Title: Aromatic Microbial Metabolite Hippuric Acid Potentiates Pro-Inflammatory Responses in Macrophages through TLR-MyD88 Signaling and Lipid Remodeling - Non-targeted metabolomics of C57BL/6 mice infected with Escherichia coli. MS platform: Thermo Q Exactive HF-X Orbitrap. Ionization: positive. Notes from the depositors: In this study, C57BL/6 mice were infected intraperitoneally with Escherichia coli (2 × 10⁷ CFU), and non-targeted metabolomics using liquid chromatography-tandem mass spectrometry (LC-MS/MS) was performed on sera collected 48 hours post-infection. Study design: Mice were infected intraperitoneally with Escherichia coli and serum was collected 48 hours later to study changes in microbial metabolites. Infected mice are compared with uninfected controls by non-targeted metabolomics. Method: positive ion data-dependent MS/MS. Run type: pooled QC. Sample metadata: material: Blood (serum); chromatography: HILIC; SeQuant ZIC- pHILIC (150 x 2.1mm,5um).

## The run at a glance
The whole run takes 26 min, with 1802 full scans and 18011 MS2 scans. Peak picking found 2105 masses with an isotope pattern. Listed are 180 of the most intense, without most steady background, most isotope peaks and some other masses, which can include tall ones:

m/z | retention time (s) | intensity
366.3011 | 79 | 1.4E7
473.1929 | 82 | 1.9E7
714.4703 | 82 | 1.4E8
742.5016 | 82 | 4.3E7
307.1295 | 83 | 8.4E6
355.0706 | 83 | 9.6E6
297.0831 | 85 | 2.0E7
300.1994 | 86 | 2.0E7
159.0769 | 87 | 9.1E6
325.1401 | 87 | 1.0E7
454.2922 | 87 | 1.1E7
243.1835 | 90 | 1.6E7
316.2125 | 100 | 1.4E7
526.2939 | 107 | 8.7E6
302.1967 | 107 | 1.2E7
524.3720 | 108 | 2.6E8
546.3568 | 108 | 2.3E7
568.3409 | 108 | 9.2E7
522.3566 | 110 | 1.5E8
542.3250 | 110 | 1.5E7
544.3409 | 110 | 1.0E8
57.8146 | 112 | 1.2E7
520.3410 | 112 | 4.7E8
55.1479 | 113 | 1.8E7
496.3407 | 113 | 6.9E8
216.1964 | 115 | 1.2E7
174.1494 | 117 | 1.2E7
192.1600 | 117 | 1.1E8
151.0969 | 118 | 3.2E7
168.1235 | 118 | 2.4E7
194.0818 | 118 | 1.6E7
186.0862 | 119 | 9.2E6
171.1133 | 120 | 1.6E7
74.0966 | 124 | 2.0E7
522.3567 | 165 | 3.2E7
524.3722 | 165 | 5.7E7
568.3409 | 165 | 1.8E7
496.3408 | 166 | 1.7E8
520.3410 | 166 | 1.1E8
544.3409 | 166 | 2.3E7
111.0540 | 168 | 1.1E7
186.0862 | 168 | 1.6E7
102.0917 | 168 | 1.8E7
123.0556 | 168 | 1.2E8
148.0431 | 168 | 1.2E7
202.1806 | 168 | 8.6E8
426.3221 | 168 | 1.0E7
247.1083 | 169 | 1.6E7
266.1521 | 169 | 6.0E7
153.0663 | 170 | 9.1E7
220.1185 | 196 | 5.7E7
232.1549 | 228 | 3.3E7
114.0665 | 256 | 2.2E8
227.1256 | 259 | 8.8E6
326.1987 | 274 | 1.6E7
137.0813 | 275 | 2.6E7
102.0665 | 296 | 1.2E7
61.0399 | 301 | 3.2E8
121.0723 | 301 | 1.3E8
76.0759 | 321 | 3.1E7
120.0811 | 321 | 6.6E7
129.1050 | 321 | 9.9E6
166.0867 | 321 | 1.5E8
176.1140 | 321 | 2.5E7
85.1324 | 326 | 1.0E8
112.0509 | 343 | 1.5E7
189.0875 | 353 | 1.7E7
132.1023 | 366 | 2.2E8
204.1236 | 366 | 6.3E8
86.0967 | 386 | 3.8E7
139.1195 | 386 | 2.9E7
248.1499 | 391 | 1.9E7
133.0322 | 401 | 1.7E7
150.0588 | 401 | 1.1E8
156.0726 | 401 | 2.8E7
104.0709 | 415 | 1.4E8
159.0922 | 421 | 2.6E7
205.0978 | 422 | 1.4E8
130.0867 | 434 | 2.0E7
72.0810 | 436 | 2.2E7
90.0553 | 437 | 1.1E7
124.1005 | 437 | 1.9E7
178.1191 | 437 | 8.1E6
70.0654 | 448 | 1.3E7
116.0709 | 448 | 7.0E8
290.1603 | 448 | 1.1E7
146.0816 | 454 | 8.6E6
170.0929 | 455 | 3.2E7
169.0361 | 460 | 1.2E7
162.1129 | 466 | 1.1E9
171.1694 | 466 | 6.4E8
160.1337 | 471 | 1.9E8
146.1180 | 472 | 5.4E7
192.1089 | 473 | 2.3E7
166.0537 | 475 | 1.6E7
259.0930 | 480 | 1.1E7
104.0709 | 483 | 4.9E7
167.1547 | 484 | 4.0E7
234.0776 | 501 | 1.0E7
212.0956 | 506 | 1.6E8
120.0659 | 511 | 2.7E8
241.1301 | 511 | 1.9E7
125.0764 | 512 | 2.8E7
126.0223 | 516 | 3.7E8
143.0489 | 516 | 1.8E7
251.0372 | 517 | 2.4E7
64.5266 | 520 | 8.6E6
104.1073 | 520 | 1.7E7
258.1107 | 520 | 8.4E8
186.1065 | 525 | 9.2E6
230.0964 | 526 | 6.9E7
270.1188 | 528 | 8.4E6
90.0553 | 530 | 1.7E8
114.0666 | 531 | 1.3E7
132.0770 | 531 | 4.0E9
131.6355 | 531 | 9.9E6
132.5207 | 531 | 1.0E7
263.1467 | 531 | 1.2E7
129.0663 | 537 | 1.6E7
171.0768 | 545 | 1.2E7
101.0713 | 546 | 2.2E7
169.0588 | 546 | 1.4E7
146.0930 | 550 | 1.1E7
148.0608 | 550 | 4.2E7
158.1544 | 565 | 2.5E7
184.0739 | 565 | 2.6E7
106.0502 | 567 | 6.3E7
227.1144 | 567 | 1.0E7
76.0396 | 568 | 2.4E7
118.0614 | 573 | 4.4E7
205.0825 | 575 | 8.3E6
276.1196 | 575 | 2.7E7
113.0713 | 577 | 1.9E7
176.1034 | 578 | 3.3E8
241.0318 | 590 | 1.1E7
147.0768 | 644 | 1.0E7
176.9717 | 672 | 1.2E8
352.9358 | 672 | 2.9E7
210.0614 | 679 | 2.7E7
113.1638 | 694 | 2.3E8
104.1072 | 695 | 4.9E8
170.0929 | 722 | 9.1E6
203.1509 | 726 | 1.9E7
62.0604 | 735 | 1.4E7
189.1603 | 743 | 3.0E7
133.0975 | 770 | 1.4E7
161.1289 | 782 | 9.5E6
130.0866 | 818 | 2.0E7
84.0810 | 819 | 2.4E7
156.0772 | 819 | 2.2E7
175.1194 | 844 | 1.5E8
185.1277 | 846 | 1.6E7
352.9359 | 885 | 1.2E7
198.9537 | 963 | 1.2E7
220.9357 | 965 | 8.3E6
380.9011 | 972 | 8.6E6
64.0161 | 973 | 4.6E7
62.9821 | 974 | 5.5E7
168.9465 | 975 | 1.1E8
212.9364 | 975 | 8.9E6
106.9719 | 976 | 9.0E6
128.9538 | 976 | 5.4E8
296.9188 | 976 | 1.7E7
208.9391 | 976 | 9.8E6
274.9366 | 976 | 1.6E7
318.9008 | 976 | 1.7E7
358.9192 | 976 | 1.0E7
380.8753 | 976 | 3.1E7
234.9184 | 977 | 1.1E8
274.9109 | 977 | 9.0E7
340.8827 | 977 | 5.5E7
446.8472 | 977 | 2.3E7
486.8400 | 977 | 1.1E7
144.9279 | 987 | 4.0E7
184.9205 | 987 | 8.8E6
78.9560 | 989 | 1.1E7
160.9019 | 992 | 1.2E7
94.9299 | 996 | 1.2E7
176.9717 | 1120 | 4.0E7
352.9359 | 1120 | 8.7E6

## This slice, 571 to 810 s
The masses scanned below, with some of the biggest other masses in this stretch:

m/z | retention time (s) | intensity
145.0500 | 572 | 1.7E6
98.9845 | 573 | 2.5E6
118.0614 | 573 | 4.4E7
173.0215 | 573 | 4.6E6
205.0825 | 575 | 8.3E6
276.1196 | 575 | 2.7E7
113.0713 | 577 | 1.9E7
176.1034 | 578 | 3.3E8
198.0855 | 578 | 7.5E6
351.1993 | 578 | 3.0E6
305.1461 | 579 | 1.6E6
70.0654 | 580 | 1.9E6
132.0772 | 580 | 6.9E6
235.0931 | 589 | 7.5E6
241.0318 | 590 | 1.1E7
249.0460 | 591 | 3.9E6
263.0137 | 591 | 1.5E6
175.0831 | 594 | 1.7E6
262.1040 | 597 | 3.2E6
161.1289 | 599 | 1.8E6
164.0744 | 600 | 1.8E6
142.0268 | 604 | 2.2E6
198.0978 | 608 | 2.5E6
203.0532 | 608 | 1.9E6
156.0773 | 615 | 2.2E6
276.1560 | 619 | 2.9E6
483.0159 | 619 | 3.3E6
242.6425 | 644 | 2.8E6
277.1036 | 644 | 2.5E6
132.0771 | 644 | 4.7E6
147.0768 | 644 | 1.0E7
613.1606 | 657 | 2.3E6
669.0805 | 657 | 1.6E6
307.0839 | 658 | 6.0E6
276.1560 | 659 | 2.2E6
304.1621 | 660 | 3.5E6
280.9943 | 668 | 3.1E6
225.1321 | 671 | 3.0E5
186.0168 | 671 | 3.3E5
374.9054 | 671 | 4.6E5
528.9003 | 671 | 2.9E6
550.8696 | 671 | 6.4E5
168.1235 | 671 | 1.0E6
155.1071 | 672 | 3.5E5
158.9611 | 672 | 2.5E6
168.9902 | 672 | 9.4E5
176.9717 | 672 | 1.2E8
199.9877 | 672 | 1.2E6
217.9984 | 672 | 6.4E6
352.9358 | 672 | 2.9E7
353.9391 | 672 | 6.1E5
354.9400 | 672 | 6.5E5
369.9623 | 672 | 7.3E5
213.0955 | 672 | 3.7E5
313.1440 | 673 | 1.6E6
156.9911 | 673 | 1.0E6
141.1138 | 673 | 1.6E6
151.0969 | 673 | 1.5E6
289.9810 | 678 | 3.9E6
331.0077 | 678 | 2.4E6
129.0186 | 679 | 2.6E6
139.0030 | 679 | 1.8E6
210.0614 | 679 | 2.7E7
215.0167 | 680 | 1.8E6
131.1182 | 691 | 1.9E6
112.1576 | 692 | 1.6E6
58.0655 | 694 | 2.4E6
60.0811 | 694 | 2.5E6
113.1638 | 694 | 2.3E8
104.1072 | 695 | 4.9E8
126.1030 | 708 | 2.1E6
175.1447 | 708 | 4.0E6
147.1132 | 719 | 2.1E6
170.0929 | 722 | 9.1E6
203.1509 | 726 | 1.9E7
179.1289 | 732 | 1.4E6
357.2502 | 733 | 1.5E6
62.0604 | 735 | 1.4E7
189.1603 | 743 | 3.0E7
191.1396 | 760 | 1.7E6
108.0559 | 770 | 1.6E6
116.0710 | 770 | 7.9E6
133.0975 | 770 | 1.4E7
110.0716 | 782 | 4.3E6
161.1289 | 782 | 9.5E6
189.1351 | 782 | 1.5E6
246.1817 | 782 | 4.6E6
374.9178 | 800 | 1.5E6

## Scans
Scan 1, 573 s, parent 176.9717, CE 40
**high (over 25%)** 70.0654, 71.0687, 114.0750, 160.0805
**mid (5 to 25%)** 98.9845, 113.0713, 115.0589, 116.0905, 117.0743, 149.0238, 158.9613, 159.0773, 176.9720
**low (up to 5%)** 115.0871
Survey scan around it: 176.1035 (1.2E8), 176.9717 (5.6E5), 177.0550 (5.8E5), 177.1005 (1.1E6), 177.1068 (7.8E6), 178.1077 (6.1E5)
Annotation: No formula scored well. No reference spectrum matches. The spectrum may be mixed.

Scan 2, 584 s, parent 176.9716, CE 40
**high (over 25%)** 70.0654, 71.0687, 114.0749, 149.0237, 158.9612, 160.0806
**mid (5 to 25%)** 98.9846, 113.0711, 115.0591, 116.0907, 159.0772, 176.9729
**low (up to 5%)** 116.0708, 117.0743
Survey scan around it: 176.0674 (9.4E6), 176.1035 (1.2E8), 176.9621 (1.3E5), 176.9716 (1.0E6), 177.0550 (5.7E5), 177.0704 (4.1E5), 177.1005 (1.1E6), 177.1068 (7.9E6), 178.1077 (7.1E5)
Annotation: Neutral losses: H2O to 158.9612. No formula scored well. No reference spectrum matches. The spectrum may be mixed.

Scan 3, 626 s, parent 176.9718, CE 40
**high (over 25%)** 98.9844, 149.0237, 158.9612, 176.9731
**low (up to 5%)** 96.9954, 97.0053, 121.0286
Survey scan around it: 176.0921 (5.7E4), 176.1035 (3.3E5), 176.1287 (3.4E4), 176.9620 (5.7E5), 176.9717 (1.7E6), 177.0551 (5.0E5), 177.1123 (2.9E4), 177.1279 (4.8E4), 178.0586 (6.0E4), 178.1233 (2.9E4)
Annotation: [M+H]+ of CH6O6P2; a weak lead is Medronic acid, O=P(O)(O)CP(=O)(O)O or something close to it. Class: Organic phosphonic acids and derivatives.
Fragment ions:
176.9731 = CH7O6P2+ precursor
158.9612 = CH5O5P2+ (loss of H2O)
Chance of each structure for CH6O6P2 [M+H]+:
Medronic acid, O=P(O)(O)CP(=O)(O)O (0.48)
none of these (0.52)

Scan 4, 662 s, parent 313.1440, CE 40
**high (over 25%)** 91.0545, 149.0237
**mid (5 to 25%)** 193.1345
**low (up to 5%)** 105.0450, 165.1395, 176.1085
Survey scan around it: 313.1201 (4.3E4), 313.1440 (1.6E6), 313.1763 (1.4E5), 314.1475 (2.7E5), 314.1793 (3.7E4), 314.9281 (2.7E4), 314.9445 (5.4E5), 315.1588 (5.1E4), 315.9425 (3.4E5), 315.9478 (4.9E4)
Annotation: [M+H]+ of C19H20O4; probably Benzyl butyl phthalate, CCCCOC(=O)c1ccccc1C(=O)OCc1ccccc1 or a near isomer. Class: Benzene and substituted derivatives.
Fragment ions:
149.0237 = C8H5O3+
91.0545 = C7H7+

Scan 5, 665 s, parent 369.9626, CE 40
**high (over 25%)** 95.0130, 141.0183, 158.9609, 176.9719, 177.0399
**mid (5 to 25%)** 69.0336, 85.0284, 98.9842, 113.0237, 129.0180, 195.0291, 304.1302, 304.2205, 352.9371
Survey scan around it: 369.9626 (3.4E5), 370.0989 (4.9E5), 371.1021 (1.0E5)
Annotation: This mass peaks at the same time as that of scan 3, and together they fit one molecule, CH6O6P2, as [M+H]+ there and [2M+NH4]+ here. Without that clue: Fragments with one fitting formula: 113.0237 C5H5O3+, 95.0130 C5H3O2+, 85.0284 C4H5O2+, 69.0336 C4H5O+. No formula scored well. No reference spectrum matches. The spectrum may be mixed.

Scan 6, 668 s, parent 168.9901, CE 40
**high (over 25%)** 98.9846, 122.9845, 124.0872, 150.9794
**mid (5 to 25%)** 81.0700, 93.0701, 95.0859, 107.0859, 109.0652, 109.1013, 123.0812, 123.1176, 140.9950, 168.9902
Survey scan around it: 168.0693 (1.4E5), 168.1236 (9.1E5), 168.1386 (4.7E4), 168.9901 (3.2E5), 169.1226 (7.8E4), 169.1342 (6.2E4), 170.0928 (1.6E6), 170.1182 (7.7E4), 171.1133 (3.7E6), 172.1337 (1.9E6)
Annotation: Composition C3H6O6P+; not identified further. This ion alone may not settle the call.
Fragment ions:
168.9902 = C3H6O6P+ precursor
150.9794 = C3H4O5P+ (loss of H2O)
140.9950 = C2H6O5P+ (loss of CO)
122.9845 = C2H4O4P+ (loss of CH2O2)
98.9846 = H4O4P+ (loss of C3H2O2)

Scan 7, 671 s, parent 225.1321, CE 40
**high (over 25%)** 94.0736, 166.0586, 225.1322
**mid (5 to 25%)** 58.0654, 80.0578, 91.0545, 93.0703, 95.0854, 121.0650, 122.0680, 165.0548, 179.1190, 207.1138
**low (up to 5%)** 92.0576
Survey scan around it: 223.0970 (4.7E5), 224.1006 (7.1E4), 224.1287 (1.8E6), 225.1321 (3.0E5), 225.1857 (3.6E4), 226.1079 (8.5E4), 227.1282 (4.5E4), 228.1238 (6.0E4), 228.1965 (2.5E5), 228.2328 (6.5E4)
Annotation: Composition C12H18NO3+; not identified further. What was isolated is the M+1 isotope of that ion.

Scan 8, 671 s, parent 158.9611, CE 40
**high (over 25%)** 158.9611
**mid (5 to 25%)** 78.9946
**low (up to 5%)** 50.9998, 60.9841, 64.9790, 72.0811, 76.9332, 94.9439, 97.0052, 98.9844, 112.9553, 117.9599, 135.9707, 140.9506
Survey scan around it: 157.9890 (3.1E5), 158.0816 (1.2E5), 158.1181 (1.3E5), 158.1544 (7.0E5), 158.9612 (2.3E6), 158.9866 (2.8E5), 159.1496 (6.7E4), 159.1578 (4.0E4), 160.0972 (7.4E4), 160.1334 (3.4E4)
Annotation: Composition CH5O5P2+; not identified further. This ion alone may not settle the call.
Fragment ions:
158.9611 = CH5O5P2+ precursor
140.9506 = CH3O4P2+ (loss of H2O)
112.9553 = H3O3P2+ (loss of CH2O2)

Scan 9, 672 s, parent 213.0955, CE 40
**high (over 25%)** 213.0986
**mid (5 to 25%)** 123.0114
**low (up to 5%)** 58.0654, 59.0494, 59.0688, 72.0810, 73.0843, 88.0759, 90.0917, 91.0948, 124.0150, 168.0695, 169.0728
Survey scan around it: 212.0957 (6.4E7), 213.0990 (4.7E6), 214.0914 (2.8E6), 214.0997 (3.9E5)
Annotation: Fragments with one fitting formula: 90.0917 C4H12NO+, 88.0759 C4H10NO+, 59.0494 C3H7O+, 58.0654 C3H8N+. No formula scored well. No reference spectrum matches. The spectrum may be mixed.

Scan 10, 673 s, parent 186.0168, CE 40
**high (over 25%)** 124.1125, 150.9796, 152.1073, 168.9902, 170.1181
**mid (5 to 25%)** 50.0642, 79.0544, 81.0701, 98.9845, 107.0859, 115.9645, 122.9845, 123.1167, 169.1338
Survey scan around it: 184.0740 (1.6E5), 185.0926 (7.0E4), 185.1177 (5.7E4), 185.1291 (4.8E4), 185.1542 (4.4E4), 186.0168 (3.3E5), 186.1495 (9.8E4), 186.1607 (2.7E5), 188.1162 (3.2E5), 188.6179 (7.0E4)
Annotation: Composition C3H9NO6P+; not identified further. The spectrum may be mixed.

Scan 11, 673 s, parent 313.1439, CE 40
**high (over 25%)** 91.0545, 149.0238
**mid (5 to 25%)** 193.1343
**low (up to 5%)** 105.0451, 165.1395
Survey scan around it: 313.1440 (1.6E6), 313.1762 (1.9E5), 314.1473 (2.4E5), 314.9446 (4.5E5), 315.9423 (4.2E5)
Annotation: [M+H]+ of C19H20O4; probably Benzyl butyl phthalate, CCCCOC(=O)c1ccccc1C(=O)OCc1ccccc1 or a near isomer. Class: Benzene and substituted derivatives.
Fragment ions:
149.0238 = C8H5O3+
91.0545 = C7H7+

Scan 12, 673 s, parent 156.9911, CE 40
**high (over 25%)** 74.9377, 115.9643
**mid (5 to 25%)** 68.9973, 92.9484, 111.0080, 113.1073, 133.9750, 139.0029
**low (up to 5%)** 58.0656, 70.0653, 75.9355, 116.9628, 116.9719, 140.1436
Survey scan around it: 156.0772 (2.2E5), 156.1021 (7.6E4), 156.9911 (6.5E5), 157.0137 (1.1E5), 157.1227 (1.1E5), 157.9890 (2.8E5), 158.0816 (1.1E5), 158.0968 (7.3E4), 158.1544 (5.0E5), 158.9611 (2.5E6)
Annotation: Reads as inorganic or metal-containing ion. This scan alone may not settle the call.

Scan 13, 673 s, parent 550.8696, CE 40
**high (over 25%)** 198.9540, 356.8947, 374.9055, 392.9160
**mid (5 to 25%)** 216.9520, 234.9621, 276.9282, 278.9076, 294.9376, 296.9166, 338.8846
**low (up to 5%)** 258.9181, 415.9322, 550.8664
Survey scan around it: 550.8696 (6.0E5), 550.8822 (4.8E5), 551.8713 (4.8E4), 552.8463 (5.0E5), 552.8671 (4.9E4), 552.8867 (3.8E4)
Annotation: Reads as inorganic or metal-containing ion.

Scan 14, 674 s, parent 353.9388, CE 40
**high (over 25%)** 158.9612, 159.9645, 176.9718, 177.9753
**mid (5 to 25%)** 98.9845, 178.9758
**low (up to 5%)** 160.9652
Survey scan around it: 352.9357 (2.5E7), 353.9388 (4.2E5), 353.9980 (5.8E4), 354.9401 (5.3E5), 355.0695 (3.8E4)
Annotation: Reads as inorganic or metal-containing ion.

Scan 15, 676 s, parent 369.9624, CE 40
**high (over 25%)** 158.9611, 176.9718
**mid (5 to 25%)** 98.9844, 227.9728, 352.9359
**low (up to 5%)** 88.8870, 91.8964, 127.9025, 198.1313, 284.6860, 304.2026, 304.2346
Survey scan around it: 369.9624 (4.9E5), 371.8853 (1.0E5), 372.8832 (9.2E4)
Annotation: This mass peaks at the same time as that of scan 3, and together they fit one molecule, CH6O6P2, as [M+H]+ there and [2M+NH4]+ here. Without that clue: Reads as inorganic or metal-containing ion.

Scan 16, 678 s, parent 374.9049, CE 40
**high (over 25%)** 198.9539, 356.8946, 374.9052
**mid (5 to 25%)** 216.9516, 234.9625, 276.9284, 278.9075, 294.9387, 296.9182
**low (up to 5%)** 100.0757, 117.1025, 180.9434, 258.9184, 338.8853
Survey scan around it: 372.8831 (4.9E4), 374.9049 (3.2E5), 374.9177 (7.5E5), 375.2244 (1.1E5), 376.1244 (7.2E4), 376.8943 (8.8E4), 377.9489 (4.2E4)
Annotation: Reads as inorganic or metal-containing ion. The spectrum may be mixed.

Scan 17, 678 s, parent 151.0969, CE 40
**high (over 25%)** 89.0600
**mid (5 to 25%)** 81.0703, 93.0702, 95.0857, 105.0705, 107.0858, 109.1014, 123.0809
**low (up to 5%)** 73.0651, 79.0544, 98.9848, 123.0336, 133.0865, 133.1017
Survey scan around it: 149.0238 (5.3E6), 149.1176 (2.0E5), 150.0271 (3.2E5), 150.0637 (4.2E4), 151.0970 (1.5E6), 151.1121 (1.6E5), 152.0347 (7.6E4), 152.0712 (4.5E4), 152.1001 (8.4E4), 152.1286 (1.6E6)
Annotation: C6H15O4+; most likely C6H14O4 as [M+H]+. No structure assigned. Class: Organooxygen compounds.
Fragment ions:
89.0600 = C4H9O2+ (loss of C2H6O2)
79.0544 = C6H7+
73.0651 = C4H9O+ (loss of C2H6O3)
Chance of each structure for C6H14O4 [M+H]+:
Triethylene glycol, OCCOCCOCCO (0.51)
none of these (0.49)

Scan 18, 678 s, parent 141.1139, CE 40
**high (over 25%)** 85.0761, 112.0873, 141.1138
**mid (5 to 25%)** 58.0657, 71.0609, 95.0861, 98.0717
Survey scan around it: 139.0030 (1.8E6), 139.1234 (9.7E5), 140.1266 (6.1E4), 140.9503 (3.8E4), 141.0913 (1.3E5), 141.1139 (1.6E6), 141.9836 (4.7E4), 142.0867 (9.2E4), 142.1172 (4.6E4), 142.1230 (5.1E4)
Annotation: Neutral formula C6H12N4 ([M+H]+); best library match Methenamine, SMILES C1N2CN3CN1CN(C2)C3. No standard was run, so an isomer is possible. Belongs to Organoheterocyclic compounds / Triazinanes.
Fragment ions:
141.1138 = C6H13N4+ precursor
112.0873 = C5H10N3+ (loss of CH3N)
98.0717 = C4H8N3+ (loss of C2H5N)
85.0761 = C4H9N2+ (loss of C2H4N2)
71.0609 = C3H7N2+ (loss of C3H6N2)
58.0657 = C3H8N+ (loss of C3H5N3)

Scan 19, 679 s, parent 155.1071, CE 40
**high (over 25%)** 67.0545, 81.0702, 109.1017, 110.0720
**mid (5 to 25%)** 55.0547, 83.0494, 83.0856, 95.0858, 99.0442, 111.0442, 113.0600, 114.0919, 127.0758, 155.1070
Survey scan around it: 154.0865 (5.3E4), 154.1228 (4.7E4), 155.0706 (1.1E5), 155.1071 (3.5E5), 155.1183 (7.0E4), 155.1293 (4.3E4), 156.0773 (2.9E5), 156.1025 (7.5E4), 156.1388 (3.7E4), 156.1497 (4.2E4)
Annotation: C9H15O2+; most likely C9H14O2 as [M+H]+. No structure assigned.
Fragment ions:
155.1070 = C9H15O2+ precursor
127.0758 = C7H11O2+ (loss of C2H4)
113.0600 = C6H9O2+ (loss of C3H6)
111.0442 = C6H7O2+ (loss of C3H8)
109.1017 = C8H13+ (loss of CH2O2)
99.0442 = C5H7O2+ (loss of C4H8)
95.0858 = C7H11+ (loss of C2H4O2)
83.0856 = C6H11+ (loss of C3H4O2)
83.0494 = C5H7O+ (loss of C4H8O)
81.0702 = C6H9+ (loss of C3H6O2)
67.0545 = C5H7+ (loss of C4H8O2)
55.0547 = C4H7+

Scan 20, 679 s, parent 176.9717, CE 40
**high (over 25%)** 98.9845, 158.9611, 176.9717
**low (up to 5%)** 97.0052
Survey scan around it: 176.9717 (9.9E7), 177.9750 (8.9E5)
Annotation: [M+H]+ of CH6O6P2; best candidate, uncertain: Medronic acid, O=P(O)(O)CP(=O)(O)O. Class: Organic phosphonic acids and derivatives.
Fragment ions:
176.9717 = CH7O6P2+ precursor
158.9611 = CH5O5P2+ (loss of H2O)
Chance of each structure for CH6O6P2 [M+H]+:
Medronic acid, O=P(O)(O)CP(=O)(O)O (0.54)
none of these (0.46)

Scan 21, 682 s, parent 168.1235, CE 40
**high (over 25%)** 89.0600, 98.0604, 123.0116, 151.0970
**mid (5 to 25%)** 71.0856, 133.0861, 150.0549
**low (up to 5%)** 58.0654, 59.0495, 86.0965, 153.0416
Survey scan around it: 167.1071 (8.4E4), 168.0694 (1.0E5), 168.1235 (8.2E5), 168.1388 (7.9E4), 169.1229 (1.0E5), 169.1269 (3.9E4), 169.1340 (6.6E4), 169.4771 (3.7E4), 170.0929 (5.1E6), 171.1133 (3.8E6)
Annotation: Composition C6H18NO4+; not identified further. Class: Organooxygen compounds.
Fragment ions:
151.0970 = C6H15O4+ (loss of NH3)
133.0861 = C6H13O3+ (loss of H2O + NH3)
89.0600 = C4H9O2+
71.0856 = C5H11+
59.0495 = C3H7O+

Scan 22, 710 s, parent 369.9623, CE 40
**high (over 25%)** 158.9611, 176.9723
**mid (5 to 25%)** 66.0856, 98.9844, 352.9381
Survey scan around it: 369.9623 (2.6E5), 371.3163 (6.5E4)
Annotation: This mass peaks at the same time as that of scan 3, and the two masses fit one molecule, CH6O6P2, as [M+H]+ there and [2M+NH4]+ here. Without that clue: Reads as inorganic or metal-containing ion.

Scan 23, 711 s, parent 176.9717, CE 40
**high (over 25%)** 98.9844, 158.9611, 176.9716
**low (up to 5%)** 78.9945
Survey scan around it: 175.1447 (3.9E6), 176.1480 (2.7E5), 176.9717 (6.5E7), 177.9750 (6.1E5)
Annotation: [M+H]+ of CH6O6P2; best candidate, uncertain: Medronic acid, O=P(O)(O)CP(=O)(O)O. Class: Organic phosphonic acids and derivatives.
Fragment ions:
176.9716 = CH7O6P2+ precursor
158.9611 = CH5O5P2+ (loss of H2O)
Chance of each structure for CH6O6P2 [M+H]+:
Medronic acid, O=P(O)(O)CP(=O)(O)O (0.54)
none of these (0.46)

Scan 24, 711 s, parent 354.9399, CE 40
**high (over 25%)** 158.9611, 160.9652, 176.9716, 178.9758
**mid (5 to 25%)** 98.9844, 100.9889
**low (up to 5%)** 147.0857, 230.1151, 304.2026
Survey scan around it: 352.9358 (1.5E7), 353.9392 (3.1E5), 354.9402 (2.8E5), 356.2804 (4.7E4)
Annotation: Reads as inorganic or metal-containing ion.

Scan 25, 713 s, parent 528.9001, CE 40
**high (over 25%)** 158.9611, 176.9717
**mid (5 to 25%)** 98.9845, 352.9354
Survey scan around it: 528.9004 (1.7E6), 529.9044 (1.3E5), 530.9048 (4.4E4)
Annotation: Reads as inorganic or metal-containing ion.

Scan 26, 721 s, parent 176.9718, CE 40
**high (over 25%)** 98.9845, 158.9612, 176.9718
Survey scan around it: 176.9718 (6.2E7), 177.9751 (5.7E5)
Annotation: [M+H]+ of CH6O6P2; best candidate, uncertain: Medronic acid, O=P(O)(O)CP(=O)(O)O. Class: Organic phosphonic acids and derivatives.
Fragment ions:
176.9718 = CH7O6P2+ precursor
158.9612 = CH5O5P2+ (loss of H2O)
Chance of each structure for CH6O6P2 [M+H]+:
Medronic acid, O=P(O)(O)CP(=O)(O)O (0.54)
none of these (0.46)

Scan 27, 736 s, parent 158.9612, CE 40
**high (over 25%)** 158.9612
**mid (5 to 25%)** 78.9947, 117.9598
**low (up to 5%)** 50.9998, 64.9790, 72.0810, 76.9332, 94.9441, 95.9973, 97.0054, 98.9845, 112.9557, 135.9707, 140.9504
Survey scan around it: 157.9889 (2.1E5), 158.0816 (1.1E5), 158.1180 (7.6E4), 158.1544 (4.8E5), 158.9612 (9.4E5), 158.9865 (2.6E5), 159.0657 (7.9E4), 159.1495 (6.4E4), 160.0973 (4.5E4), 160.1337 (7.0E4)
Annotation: This mass peaks at the same time as that of scan 20, which has this ion among its fragments, so it may be a piece formed before the scan. Going by this scan only: Composition CH5O5P2+; not identified further. This ion alone may not settle the call.

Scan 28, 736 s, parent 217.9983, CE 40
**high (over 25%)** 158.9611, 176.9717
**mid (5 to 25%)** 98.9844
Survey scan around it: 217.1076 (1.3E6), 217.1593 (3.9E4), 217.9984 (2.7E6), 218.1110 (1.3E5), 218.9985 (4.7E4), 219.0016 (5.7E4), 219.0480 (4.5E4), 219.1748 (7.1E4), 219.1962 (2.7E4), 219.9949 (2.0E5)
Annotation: Ion formula probably C3H10NO6P2+. Class: Organic phosphonic acids and derivatives.
Fragment ions:
176.9717 = CH7O6P2+ (loss of C2H3N)
158.9611 = CH5O5P2+ (loss of C2H5NO)

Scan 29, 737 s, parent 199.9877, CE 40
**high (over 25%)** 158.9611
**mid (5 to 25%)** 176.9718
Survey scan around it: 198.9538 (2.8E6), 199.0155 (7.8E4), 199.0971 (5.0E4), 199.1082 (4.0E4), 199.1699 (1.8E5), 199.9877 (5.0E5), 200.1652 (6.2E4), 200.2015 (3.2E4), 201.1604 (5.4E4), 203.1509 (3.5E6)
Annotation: Ion formula probably C3H8NO5P2+.
Fragment ions:
158.9611 = CH5O5P2+ (loss of C2H3N)

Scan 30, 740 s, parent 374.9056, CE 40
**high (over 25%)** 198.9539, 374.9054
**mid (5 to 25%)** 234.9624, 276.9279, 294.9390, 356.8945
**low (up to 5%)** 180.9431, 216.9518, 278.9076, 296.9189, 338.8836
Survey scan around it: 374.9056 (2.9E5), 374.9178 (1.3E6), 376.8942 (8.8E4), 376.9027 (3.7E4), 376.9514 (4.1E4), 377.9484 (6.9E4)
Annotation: Reads as inorganic or metal-containing ion. The spectrum may be mixed.

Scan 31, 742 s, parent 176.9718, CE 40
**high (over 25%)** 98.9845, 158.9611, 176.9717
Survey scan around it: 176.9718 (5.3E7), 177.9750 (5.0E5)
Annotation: [M+H]+ of CH6O6P2; best candidate, uncertain: Medronic acid, O=P(O)(O)CP(=O)(O)O. Class: Organic phosphonic acids and derivatives.
Fragment ions:
176.9717 = CH7O6P2+ precursor
158.9611 = CH5O5P2+ (loss of H2O)
Chance of each structure for CH6O6P2 [M+H]+:
Medronic acid, O=P(O)(O)CP(=O)(O)O (0.54)
none of these (0.46)

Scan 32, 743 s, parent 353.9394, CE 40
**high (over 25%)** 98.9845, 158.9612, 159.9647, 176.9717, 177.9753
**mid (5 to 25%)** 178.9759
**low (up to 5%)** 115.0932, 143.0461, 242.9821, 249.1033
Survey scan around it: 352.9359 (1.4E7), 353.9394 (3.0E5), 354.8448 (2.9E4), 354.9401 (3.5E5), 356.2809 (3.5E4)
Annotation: Reads as inorganic or metal-containing ion.

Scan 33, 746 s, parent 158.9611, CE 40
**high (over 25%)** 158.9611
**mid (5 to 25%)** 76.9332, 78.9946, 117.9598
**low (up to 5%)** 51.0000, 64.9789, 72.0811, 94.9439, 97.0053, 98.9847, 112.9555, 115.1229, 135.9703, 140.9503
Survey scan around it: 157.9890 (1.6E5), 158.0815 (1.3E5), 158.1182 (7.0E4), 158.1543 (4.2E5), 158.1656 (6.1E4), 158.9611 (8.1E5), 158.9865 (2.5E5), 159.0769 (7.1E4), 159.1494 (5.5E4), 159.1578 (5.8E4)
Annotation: This mass peaks at the same time as that of scan 20, which has this ion among its fragments, so it may be a piece formed before the scan. From this scan alone: Composition CH5O5P2+; not identified further. This ion alone may not settle the call.

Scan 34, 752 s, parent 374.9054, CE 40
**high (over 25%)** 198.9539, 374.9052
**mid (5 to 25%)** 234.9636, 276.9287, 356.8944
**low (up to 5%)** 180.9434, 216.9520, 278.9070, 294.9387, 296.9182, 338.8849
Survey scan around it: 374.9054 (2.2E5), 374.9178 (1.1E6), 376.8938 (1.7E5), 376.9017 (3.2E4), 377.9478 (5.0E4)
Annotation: Reads as inorganic or metal-containing ion. The spectrum may be mixed.

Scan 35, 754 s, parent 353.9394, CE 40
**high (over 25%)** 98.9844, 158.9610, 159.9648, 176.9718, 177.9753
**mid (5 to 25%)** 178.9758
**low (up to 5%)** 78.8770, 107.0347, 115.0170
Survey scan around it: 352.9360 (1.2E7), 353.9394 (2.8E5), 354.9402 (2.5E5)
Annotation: Reads as inorganic or metal-containing ion.

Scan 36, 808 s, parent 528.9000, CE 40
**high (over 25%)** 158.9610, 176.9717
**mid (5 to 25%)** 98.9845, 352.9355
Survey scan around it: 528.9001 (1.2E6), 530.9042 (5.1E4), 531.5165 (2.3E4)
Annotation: Reads as inorganic or metal-containing ion.

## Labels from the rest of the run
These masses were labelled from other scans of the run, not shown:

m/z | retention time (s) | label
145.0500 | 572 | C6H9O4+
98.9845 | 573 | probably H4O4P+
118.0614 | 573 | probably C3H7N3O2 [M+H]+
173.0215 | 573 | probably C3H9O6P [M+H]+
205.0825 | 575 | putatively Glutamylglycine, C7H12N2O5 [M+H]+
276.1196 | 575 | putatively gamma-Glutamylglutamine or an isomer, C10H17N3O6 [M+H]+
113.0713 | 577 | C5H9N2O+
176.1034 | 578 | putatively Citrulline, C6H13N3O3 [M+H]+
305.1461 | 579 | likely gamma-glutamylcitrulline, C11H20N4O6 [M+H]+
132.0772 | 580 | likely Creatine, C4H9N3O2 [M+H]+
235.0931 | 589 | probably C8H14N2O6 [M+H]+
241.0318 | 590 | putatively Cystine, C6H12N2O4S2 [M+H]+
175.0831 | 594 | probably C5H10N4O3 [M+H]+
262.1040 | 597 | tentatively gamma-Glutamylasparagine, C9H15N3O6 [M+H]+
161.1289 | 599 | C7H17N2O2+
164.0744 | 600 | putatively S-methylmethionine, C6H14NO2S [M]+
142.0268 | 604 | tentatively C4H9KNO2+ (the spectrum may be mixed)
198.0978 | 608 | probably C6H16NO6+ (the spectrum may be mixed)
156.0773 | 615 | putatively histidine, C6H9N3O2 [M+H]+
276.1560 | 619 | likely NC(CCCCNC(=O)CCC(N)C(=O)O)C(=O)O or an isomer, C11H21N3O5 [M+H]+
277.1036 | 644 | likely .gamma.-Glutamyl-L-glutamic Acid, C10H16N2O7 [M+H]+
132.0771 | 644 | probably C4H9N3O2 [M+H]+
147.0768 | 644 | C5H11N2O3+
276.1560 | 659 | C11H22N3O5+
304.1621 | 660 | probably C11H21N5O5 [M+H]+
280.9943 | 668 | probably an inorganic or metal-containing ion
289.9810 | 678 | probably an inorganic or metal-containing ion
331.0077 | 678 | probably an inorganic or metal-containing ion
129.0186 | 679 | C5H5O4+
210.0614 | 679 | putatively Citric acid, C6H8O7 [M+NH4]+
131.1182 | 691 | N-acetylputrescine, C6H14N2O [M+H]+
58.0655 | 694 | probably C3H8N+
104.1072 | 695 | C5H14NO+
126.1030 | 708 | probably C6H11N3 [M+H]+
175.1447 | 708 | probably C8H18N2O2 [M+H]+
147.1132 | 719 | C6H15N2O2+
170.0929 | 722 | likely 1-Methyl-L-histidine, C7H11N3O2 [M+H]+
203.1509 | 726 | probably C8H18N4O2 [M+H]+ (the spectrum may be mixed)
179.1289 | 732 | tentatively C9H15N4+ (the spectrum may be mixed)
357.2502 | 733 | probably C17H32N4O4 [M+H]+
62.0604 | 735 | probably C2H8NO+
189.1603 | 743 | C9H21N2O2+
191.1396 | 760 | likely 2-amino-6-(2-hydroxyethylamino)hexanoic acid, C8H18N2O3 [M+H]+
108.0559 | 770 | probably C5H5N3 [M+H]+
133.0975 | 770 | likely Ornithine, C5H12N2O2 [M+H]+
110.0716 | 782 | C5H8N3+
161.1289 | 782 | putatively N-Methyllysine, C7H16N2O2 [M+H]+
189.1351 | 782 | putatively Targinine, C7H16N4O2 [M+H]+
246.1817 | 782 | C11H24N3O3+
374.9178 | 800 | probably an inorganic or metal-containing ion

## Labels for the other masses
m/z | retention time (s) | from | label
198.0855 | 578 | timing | probably [M+Na]+ of the molecule that gives 176.1034 (putatively Citrulline)
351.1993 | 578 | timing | probably [2M+H]+ of the molecule that gives 176.1034 (putatively Citrulline)
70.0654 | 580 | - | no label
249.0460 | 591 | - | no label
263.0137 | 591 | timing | probably [M+Na]+ of the molecule that gives 241.0318 (putatively Cystine)
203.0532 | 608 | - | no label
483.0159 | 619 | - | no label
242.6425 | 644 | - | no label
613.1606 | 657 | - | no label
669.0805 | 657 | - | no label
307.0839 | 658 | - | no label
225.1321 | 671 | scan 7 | perhaps an isotope peak of C12H18NO3+
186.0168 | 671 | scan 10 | probably C3H9NO6P+ (the spectrum may be mixed)
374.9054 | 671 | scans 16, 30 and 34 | probably an inorganic or metal-containing ion
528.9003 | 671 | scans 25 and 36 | probably an inorganic or metal-containing ion
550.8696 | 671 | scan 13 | probably an inorganic or metal-containing ion
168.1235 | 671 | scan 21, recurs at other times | C6H18NO4+ (perhaps background, or a peak's tail)
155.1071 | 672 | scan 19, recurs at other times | probably C9H14O2 [M+H]+ (perhaps background, or a peak's tail)
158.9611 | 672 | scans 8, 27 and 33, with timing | CH5O5P2+, probably an in-source fragment of the molecule that gives 217.9984 (tentatively C3H10NO6P2+)
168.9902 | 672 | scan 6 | probably C3H6O6P+
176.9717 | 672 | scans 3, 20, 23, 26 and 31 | tentatively Medronic acid or an isomer, CH6O6P2 [M+H]+
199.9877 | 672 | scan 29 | tentatively C3H8NO5P2+
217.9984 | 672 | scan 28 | tentatively C3H10NO6P2+
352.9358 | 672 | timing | probably [2M+H]+ of the molecule that gives 176.9717 (tentatively Medronic acid or an isomer)
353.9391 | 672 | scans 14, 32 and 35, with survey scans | probably an isotope peak of 352.9358
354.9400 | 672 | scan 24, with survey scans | probably an isotope peak of 352.9358
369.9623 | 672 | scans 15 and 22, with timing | probably [2M+NH4]+ of the molecule that gives 176.9717 (tentatively Medronic acid or an isomer)
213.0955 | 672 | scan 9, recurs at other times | no label (perhaps background, or a peak's tail)
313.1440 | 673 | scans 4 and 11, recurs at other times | likely Benzyl butyl phthalate or an isomer, C19H20O4 [M+H]+, usually a lab contaminant (perhaps background, or a peak's tail)
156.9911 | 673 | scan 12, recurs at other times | probably an inorganic or metal-containing ion (perhaps background, or a peak's tail)
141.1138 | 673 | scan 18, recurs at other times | putatively Methenamine, C6H12N4 [M+H]+, usually a lab contaminant (perhaps background, or a peak's tail)
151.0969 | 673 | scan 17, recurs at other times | probably C6H14O4 [M+H]+ (perhaps background, or a peak's tail)
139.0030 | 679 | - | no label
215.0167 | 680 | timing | probably [M+Na]+ of the molecule that gives 210.0614 (putatively Citric acid)
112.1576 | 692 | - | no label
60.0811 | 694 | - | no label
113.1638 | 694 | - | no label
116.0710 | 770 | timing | probably [M+H-NH3]+ of the molecule that gives 133.0975 (likely Ornithine)

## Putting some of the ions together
- At 578 s, 3 masses probably come from one molecule, putatively Citrulline (C6H13N3O3): 176.1034 [M+H]+, 198.0855 [M+Na]+ and 351.1993 [2M+H]+.
- At 590 s, 2 masses probably come from one molecule, putatively Cystine (C6H12N2O4S2): 241.0318 [M+H]+ and 263.0137 [M+Na]+.
- At 672 s, 3 masses probably come from one molecule, tentatively Medronic acid or an isomer (CH6O6P2): 176.9717 [M+H]+, 352.9358 [2M+H]+ and 369.9623 [2M+NH4]+.
- At 679 s, 2 masses probably come from one molecule, putatively Citric acid (C6H8O7): 210.0614 [M+NH4]+ and 215.0167 [M+Na]+.
- At 770 s, 2 masses probably come from one molecule, likely Ornithine (C5H12N2O2): 133.0975 [M+H]+ and 116.0710 [M+H-NH3]+.